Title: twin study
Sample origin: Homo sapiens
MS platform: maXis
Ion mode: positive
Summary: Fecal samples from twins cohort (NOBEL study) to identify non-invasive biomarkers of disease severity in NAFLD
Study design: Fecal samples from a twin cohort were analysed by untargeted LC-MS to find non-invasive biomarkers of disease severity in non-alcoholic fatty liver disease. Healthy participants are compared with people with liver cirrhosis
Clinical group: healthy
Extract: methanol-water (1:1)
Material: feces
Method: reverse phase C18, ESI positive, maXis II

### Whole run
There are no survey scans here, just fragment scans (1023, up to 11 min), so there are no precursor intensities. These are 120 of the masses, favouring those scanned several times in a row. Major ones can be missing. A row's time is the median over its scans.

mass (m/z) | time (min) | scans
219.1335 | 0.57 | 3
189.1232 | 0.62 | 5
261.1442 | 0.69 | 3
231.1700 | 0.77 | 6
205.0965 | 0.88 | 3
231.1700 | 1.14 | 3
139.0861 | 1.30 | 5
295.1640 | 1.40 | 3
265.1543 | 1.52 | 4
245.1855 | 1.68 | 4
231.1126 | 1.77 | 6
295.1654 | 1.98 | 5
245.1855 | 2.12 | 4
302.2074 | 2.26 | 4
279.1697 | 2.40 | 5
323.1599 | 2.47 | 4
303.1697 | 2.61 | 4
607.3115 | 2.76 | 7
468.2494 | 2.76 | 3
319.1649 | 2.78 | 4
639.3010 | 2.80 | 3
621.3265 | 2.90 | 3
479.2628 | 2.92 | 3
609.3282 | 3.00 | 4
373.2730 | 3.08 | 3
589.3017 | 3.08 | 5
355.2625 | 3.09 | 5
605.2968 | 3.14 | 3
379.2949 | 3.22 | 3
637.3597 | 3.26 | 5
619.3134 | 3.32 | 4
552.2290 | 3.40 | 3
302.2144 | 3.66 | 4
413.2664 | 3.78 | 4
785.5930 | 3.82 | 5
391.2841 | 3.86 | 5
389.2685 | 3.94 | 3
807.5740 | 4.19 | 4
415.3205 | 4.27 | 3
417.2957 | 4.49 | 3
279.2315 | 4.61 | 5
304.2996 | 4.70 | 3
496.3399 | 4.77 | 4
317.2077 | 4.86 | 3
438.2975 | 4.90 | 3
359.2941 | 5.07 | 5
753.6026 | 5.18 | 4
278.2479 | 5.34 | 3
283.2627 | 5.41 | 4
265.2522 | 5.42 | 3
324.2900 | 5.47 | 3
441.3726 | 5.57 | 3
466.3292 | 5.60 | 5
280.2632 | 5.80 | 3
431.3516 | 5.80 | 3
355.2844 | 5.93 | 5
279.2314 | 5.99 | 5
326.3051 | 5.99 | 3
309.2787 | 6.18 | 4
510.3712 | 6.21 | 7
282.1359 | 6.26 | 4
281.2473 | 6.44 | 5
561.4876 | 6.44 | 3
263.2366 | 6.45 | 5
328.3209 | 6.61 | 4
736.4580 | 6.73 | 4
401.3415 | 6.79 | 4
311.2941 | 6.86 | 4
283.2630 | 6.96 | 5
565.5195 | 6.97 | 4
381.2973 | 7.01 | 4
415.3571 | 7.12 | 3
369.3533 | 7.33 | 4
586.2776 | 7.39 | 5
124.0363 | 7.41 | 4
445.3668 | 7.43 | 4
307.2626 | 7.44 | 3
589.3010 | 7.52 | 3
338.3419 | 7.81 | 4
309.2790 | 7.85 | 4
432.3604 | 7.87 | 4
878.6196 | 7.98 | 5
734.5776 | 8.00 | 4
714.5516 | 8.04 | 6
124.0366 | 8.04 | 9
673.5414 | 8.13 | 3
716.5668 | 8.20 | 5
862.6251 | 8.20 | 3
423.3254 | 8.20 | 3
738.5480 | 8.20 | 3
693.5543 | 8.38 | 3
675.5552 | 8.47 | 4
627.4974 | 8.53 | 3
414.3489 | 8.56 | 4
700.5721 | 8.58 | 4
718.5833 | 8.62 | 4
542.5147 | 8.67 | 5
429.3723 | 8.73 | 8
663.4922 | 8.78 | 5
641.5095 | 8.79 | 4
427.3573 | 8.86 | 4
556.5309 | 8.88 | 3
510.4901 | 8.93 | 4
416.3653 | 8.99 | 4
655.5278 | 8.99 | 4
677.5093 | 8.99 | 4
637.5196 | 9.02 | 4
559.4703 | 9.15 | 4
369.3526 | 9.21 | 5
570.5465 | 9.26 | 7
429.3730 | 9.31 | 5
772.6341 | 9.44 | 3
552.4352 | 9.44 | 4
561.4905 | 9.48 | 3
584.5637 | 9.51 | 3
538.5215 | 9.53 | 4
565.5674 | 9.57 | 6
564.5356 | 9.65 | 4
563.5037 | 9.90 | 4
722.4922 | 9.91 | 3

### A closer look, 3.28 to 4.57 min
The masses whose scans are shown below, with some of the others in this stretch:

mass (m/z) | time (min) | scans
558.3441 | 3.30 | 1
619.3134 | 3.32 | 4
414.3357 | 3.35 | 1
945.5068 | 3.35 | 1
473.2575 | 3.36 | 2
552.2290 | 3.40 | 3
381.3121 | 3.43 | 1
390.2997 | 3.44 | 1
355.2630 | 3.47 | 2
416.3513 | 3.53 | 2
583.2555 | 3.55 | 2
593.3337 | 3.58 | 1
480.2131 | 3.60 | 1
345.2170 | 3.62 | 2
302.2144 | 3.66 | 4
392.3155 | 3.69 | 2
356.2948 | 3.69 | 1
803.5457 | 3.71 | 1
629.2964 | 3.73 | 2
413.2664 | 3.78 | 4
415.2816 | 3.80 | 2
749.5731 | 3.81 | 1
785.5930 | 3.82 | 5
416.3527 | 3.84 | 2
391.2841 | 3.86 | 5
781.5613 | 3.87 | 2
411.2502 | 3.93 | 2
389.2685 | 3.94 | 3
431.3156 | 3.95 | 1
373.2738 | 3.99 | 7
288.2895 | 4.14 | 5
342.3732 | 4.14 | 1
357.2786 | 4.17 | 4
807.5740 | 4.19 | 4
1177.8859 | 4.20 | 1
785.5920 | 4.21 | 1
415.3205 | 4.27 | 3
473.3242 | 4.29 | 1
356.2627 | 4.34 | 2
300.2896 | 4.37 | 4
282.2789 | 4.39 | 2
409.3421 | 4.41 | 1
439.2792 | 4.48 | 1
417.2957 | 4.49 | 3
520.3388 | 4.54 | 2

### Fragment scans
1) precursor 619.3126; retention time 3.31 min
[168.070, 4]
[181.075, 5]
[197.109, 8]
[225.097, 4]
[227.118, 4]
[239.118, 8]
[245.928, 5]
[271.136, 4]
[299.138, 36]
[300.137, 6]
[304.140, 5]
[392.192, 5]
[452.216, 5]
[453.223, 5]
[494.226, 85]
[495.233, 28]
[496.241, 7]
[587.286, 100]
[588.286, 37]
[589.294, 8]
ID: Ion C34H43N4O7+, likely [M+H]+ of C34H42N4O7; structure open. Confidence 0.90. Class: Tetrapyrroles and derivatives.
Structure candidates for C34H42N4O7 [M+H]+, most likely first: 0.40 CCC1=C(C)C(C=c2[nH]c(=Cc3[nH]c(C=C4NC(=O)C(C)C4C(C)OC)c(C)c3CCC(=O)O)c(CCC(=O)O)c2C)=NC1=O; 0.60 none of these
Annotated peaks: 181.075 = C12H9N2+; 227.118 = C14H15N2O+; 239.118 = C15H15N2O+; 299.138 = C17H19N2O3+; 300.137 = C21H18NO+; 452.216 = C25H30N3O5+; 494.226 = C27H32N3O6+; 495.233 = C27H33N3O6+•; 496.241 = C27H34N3O6+; 587.286 = C33H39N4O6+ (CH4O lost)

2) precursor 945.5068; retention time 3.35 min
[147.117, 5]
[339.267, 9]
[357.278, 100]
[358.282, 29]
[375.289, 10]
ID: Ion formula C48H81O14S2+; adduct and structure open. Confidence 0.99. Class: Steroids and steroid derivatives.
Structure candidates for C24H40O7S [2M+H]+, most likely first: 0.13 Ursodeoxycholic acid 3-sulfate, CC(CCC(=O)O)C1CCC2C3C(O)CC4CC(OS(=O)(=O)O)CCC4(C)C3CCC12C; 0.12 CC(CCC(=O)O)C1CCC2C3CCC4CC(OS(=O)(=O)O)CCC4(C)C3CC(O)C12C; 0.06 deoxycholic acid 12-sulfate, CC(CCC(=O)O)C1CCC2C3CCC4CC(O)CCC4(C)C3CC(OS(=O)(=O)O)C12C; 0.04 Chenodeoxycholic acid sulfate, CC(CCC(=O)O)C1CCC2C3C(OS(=O)(=O)O)CC4CC(O)CCC4(C)C3CCC12C; 0.65 none of these
Annotated peaks: 147.117 = C11H15+; 339.267 = C24H35O+; 357.278 = C24H37O2+; 375.289 = C24H39O3+

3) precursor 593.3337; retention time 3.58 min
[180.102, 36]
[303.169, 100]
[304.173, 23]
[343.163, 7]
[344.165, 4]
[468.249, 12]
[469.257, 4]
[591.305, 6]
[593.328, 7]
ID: Ion C33H45N4O6+, likely [M+H]+ of C33H44N4O6; structure open. Confidence 0.96. Class: Tetrapyrroles and derivatives.
Structure candidates for C33H44N4O6 [M+H]+, most likely first: 0.47 Urobilinogen, CCC1=C(C)C(Cc2[nH]c(Cc3[nH]c(CC4NC(=O)C(C)=C4CC)c(C)c3CCC(=O)O)c(CCC(=O)O)c2C)NC1=O; 0.14 CCC1=C(C)C(Cc2[nH]c(Cc3[nH]c(CC4NC(=O)C(CC)=C4C)c(C)c3CCC(=O)O)c(CCC(=O)O)c2C)NC1=O; 0.39 none of these
Annotated peaks: 180.102 = C10H14NO2+; 303.169 = C17H23N2O3+; 343.163 = C19H23N2O4+; 344.165 = C23H22NO2+; 468.249 = C26H34N3O5+; 469.257 = C28H37O6+; 593.328 = C33H45N4O6+ (precursor)

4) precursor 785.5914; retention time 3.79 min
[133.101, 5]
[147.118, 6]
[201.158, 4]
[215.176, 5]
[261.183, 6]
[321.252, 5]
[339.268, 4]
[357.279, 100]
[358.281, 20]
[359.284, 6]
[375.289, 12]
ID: Ion formula C48H81O8+; adduct and structure open. Confidence 1.00. Class: Steroids and steroid derivatives.
Annotated peaks: 133.101 = C10H13+; 261.183 = C17H25O2+; 339.268 = C24H35O+; 357.279 = C24H37O2+; 375.289 = C24H39O3+

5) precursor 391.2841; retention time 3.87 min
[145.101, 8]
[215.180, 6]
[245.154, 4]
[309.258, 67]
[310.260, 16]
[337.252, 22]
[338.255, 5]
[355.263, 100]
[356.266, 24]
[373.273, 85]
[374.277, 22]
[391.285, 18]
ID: Neutral formula C24H38O4 ([M+H]+); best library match 12-Ketolithocholic acid, SMILES CC(CCC(=O)O)C1CCC2C3CCC4CC(O)CCC4(C)C3CC(=O)C12C. Belongs to Lipids and lipid-like molecules > Steroids and steroid derivatives.
Annotated peaks: 145.101 = C11H13+; 215.180 = C16H23+; 245.154 = C16H21O2+; 309.258 = C23H33+; 337.252 = C24H33O+ (3 H2O lost); 355.263 = C24H35O2+ (2 H2O lost); 373.273 = C24H37O3+ (H2O lost); 391.285 = C24H39O4+ (precursor)

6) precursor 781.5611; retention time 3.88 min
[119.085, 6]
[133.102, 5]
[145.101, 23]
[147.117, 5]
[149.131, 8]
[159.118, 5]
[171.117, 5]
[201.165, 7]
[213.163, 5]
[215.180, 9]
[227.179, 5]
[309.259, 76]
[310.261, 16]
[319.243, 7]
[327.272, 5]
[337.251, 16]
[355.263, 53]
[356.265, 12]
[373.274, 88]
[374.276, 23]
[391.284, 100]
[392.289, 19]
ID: Comes out with scan 5, and the two masses fit one molecule, C24H38O4, as [M+H]+ there and [2M+H]+ here. That would make the ion C48H77O8+.
Annotated peaks: 119.085 = C9H11+; 133.102 = C10H13+; 145.101 = C11H13+; 147.117 = C11H15+; 149.131 = C11H17+; 171.117 = C13H15+; 201.165 = C15H21+; 213.163 = C16H21+; 215.180 = C16H23+; 227.179 = C17H23+; 309.259 = C23H33+; 319.243 = C24H31+; 337.251 = C24H33O+; 355.263 = C24H35O2+; 373.274 = C24H37O3+; 391.284 = C24H39O4+

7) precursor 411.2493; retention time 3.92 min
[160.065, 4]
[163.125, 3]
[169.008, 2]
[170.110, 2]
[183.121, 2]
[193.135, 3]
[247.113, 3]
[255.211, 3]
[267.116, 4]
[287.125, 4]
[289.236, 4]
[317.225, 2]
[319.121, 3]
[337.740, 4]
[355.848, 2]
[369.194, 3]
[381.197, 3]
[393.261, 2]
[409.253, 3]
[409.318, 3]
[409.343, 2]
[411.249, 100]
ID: Tentative composition C24H36NaO4+. This scan alone may not settle the call.

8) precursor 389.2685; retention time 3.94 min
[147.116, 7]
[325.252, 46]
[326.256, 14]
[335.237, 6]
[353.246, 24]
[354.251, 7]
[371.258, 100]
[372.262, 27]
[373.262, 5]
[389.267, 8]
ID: [M+H]+ of C24H36O4; a weak lead is 3,12-Diketocholanic acid, CC(CCC(=O)O)C1CCC2C3CCC4CC(=O)CCC4(C)C3CC(=O)C12C or something close to it. Confidence 0.51.
Structure candidates for C24H36O4 [M+H]+, most likely first: 0.32 3,12-Diketocholanic acid, CC(CCC(=O)O)C1CCC2C3CCC4CC(=O)CCC4(C)C3CC(=O)C12C; 0.05 7,12-Dioxo-5beta-cholan-24-oic acid, CC(CCC(=O)O)C1CCC2C3C(=O)CC4CCCCC4(C)C3CC(=O)C12C; 0.63 none of these
Annotated peaks: 147.116 = C11H15+; 325.252 = C23H33O+ (CH2O2 + H2O lost); 335.237 = C24H31O+ (3 H2O lost); 353.246 = C24H33O2+ (2 H2O lost); 371.258 = C24H35O3+ (H2O lost); 389.267 = C24H37O4+ (precursor)

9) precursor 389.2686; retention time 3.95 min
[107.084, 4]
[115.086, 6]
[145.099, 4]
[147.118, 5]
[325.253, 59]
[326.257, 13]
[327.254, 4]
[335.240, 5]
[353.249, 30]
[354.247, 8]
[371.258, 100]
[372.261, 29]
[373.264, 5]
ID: Ion C24H37O4+, likely [M+H]+ of C24H36O4; structure open. This scan alone may not settle the call. Confidence 0.86.
Annotated peaks: 325.253 = C23H33O+ (CH2O2 + H2O lost); 353.249 = C24H33O2+ (2 H2O lost); 371.258 = C24H35O3+ (H2O lost)

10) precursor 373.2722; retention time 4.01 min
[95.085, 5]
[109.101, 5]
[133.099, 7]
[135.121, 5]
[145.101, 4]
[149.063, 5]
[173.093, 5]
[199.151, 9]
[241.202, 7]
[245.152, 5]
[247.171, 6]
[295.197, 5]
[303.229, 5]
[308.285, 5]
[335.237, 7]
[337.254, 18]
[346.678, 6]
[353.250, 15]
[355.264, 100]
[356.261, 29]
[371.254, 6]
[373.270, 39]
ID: Ion formula C24H37O3+; adduct and structure open. Confidence 0.94.
Annotated peaks: 95.085 = C7H11+; 109.101 = C8H13+; 145.101 = C11H13+; 245.152 = C16H21O2+; 337.254 = C24H33O+ (2 H2O lost); 355.264 = C24H35O2+ (H2O lost); 373.270 = C24H37O3+ (precursor)

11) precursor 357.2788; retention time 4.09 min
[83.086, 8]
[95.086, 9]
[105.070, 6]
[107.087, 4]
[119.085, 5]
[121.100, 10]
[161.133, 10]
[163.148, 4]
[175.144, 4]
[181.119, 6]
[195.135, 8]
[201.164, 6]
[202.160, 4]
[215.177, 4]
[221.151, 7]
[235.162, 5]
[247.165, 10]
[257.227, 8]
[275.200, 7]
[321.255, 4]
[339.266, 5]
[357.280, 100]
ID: Ion formula C24H37O2+; adduct and structure open.

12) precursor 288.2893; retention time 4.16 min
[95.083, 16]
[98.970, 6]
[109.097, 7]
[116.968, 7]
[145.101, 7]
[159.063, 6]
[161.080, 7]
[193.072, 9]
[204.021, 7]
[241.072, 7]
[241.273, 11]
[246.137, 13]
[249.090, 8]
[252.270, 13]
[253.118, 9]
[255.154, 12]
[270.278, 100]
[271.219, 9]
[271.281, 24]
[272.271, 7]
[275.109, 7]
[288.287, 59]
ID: Neutral losses: H2O to 270.278. Formula candidates: C17H38NO2+, score 0.43. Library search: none.

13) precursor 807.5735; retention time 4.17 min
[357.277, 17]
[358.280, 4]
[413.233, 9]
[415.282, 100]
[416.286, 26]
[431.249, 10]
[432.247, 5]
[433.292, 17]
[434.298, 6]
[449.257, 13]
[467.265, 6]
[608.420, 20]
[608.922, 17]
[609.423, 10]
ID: Ion formula C48H80NaO8+; adduct and structure open. This scan alone may not settle the call. Confidence 0.95.
Annotated peaks: 413.233 = C25H33O5+; 467.265 = C25H39O8+

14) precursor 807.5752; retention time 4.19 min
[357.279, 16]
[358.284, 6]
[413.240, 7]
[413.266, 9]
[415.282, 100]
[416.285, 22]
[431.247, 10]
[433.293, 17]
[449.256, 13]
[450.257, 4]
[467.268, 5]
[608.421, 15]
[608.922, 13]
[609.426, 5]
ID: Ion formula C48H80NaO8+; adduct and structure open. This scan alone may not settle the call. Confidence 0.95.
Annotated peaks: 357.279 = C24H37O2+

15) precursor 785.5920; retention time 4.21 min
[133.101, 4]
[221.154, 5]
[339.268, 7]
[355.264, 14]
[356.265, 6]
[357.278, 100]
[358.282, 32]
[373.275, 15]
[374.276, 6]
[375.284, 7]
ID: Ion formula C48H81O8+; adduct and structure open. Confidence 1.00. Class: Steroids and steroid derivatives.
Annotated peaks: 133.101 = C10H13+; 221.154 = C14H21O2+; 339.268 = C24H35O+; 355.264 = C24H35O2+; 357.278 = C24H37O2+; 373.275 = C24H37O3+

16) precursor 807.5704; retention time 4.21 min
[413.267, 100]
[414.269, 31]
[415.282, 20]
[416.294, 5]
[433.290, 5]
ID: Ion formula C48H80NaO8+; adduct and structure open. Confidence 0.96. Class: Steroids and steroid derivatives.
Structure candidates for C24H40O4 [2M+Na]+, most likely first: 0.12 ChenoDeoxyCholic acid, CC(CCC(=O)O)C1CCC2C3C(O)CC4CC(O)CCC4(C)C3CCC12C; 0.09 Hyodeoxycholic acid, CC(CCC(=O)O)C1CCC2C3CC(O)C4CC(O)CCC4(C)C3CCC12C; 0.07 CC(CCC(=O)O)C1CCC2C3CCC4CC(O)CCC4(C)C3C(O)CC12C; 0.03 Isodeoxycholic acid, CC(CCC(=O)O)C1CCC2C3C(O)CC4CCCCC4(C)C3CC(O)C12C; 0.69 none of these

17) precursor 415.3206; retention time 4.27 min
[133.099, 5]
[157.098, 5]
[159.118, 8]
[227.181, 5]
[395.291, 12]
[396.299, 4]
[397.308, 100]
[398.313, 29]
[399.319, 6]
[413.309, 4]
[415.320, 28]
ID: [M+H-2H2O]+ of C27H46O5; a weak lead is trihydroxycholestanoic acid, CC(CCCC(C)C1CCC2C3C(O)CC4CC(O)CCC4(C)C3CC(O)C12C)C(=O)O or something close to it. Confidence 0.70. Class: Steroids and steroid derivatives. This scan alone may not settle the call.
Structure candidates for C27H46O5 [M+H-2H2O]+, most likely first: 0.22 trihydroxycholestanoic acid, CC(CCCC(C)C1CCC2C3C(O)CC4CC(O)CCC4(C)C3CC(O)C12C)C(=O)O; 0.03 1beta,3alpha,7alpha-trihydroxy-5beta-cholestan-26-oic acid, CC(CCCC(C)C1CCC2C3C(O)CC4CC(O)CC(O)C4(C)C3CCC12C)C(=O)O; 0.03 CCC1C(O)C2C(CC(O)C3(C)C(C(C)CC(C)C(=O)O)CCC23)C2(C)CCC(O)CC12; 0.72 none of these
Annotated peaks: 397.308 = C27H41O2+ (H2O lost); 415.320 = C27H43O3+ (precursor)

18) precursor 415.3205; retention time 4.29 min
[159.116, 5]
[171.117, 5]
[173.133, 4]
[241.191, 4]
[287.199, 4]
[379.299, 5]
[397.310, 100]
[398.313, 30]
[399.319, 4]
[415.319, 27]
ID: Ion formula C27H43O3+; adduct and structure open. This scan alone may not settle the call. Confidence 0.97.
Annotated peaks: 159.116 = C12H15+; 171.117 = C13H15+; 173.133 = C13H17+; 287.199 = C19H27O2+; 379.299 = C27H39O+ (2 H2O lost); 397.310 = C27H41O2+ (H2O lost); 415.319 = C27H43O3+ (precursor)

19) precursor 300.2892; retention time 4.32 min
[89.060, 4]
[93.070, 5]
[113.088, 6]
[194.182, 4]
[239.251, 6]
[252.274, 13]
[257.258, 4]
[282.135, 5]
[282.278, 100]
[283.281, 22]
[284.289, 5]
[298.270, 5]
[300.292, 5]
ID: Ion C18H38NO2+, likely [M+H]+ of C18H37NO2; structure open. Confidence 0.86.
Annotated peaks: 93.070 = C7H9+; 282.278 = C18H36NO+ (H2O lost); 300.292 = C18H38NO2+ (precursor)

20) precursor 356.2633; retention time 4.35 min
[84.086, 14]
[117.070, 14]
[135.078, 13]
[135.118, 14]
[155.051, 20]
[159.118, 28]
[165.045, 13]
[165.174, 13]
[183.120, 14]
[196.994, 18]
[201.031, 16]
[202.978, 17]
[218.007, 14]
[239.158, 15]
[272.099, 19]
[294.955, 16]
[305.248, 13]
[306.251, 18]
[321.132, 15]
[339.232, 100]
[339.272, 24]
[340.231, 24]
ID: Tentative composition C20H38NO2S+. This scan alone may not settle the call. Some main peaks are unassigned, so the spectrum may be mixed.

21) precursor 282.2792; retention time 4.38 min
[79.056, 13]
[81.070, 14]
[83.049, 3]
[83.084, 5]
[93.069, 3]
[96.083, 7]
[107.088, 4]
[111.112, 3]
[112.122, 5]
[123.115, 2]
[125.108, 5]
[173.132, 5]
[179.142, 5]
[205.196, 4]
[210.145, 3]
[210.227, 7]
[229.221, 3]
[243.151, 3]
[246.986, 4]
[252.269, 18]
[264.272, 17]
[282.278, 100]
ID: Ion formula C18H36NO+; adduct and structure open.

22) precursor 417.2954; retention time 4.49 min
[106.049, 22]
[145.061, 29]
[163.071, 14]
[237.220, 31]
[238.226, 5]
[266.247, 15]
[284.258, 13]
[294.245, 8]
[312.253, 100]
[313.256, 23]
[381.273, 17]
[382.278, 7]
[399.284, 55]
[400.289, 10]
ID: Ion C21H41N2O6+, likely [M+H]+ of C21H40N2O6; structure open. Confidence 0.98. Class: Carboxylic acids and derivatives.
Structure candidates for C21H40N2O6 [M+H]+, most likely first: 0.20 CCCCCCCCCCCCCC(O)CC(=O)NCC(=O)NC(CO)C(=O)O (in silico); 0.04 CC(C)CCCCCCCCCCC(O)CC(=O)NCC(=O)NC(CO)C(=O)O (in silico); 0.76 none of these
Annotated peaks: 106.049 = C3H8NO3+; 145.061 = C5H9N2O3+; 163.071 = C5H11N2O4+; 237.220 = C16H29O+; 266.247 = C17H32NO+; 284.258 = C17H34NO2+; 312.253 = C18H34NO3+; 381.273 = C21H37N2O4+ (2 H2O lost); 399.284 = C21H39N2O5+ (H2O lost)

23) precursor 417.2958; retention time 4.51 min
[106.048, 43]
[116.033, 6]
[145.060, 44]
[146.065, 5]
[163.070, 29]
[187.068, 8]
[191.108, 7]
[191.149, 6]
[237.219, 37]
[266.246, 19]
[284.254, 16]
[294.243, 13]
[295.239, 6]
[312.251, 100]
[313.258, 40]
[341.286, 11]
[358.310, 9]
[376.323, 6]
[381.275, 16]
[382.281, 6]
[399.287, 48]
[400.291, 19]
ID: Ion formula C21H41N2O6+; adduct and structure open. This scan alone may not settle the call.

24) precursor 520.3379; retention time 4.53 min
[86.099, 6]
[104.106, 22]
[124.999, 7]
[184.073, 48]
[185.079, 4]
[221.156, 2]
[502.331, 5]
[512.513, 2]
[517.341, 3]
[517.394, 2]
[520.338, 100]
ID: LPC 18:2, C26H50NO7P, [M+H]+; lysophosphatidylcholine by its class-specific fragments.
Annotated peaks: 104.106 = C5H14NO+; 124.999 = C2H6O4P+; 184.073 = C5H15NO4P+; 502.331 = C26H49NO6P+ (H2O lost); 520.338 = C26H51NO7P+ (precursor)

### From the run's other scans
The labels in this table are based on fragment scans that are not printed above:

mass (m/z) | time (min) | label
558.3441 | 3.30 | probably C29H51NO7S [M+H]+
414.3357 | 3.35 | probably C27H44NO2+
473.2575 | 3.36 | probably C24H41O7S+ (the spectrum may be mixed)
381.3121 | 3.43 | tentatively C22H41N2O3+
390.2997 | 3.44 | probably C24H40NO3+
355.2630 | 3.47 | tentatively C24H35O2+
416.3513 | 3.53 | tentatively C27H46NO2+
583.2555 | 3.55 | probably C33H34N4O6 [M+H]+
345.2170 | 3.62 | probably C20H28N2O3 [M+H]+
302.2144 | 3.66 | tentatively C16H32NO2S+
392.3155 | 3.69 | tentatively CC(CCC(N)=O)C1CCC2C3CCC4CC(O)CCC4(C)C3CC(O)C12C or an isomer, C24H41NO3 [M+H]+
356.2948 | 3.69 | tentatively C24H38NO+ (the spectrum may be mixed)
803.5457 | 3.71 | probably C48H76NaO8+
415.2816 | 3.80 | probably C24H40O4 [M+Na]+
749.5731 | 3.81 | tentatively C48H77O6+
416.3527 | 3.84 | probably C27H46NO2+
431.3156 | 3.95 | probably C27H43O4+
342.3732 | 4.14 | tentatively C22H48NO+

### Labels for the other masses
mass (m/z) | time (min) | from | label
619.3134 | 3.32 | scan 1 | probably C34H42N4O7 [M+H]+
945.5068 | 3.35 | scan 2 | C48H81O14S2+
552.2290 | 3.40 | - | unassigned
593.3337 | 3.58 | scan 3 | probably C33H44N4O6 [M+H]+
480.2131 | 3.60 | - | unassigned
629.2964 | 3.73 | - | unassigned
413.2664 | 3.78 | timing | probably [M+Na]+ of the molecule that gives 391.2841 (putatively 12-Ketolithocholic acid)
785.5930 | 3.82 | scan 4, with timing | probably [2M+H]+ of the molecule that gives 415.2816 (C24H40O4)
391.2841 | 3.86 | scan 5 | putatively 12-Ketolithocholic acid, C24H38O4 [M+H]+
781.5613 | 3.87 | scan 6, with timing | probably [2M+H]+ of the molecule that gives 391.2841 (putatively 12-Ketolithocholic acid)
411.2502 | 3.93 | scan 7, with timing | probably [M+Na]+ of the molecule that gives 389.2685 (tentatively 3,12-Diketocholanic acid or an isomer)
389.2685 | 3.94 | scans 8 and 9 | tentatively 3,12-Diketocholanic acid or an isomer, C24H36O4 [M+H]+
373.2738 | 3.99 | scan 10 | C24H37O3+
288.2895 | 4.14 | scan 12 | unassigned
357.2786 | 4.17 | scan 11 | probably C24H37O2+
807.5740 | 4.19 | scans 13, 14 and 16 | probably C48H80NaO8+
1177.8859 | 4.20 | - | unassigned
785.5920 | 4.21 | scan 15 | C48H81O8+
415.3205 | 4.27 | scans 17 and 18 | tentatively trihydroxycholestanoic acid or an isomer, C27H46O5 [M+H-2H2O]+
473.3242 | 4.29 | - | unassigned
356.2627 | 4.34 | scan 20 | tentatively C20H38NO2S+ (the spectrum may be mixed)
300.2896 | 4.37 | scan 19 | probably C18H37NO2 [M+H]+
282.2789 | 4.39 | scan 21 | probably C18H36NO+
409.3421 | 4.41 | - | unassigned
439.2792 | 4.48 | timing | probably [M+Na]+ of the molecule that gives 417.2957 (C21H40N2O6)
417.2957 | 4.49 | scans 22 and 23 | probably C21H40N2O6 [M+H]+
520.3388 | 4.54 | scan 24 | LPC 18:2, C26H50NO7P [M+H]+

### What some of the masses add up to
- At 3.80 min, 2 masses probably come from one molecule, C24H40O4: 415.2816 [M+Na]+ and 785.5930 [2M+H]+.
- At 3.86 min, 3 masses probably come from one molecule, putatively 12-Ketolithocholic acid (C24H38O4): 391.2841 [M+H]+, 413.2664 [M+Na]+ and 781.5613 [2M+H]+.
- At 3.94 min, 2 masses probably come from one molecule, tentatively 3,12-Diketocholanic acid or an isomer (C24H36O4): 389.2685 [M+H]+ and 411.2502 [M+Na]+.
- At 4.49 min, 2 masses probably come from one molecule, C21H40N2O6: 417.2957 [M+H]+ and 439.2792 [M+Na]+.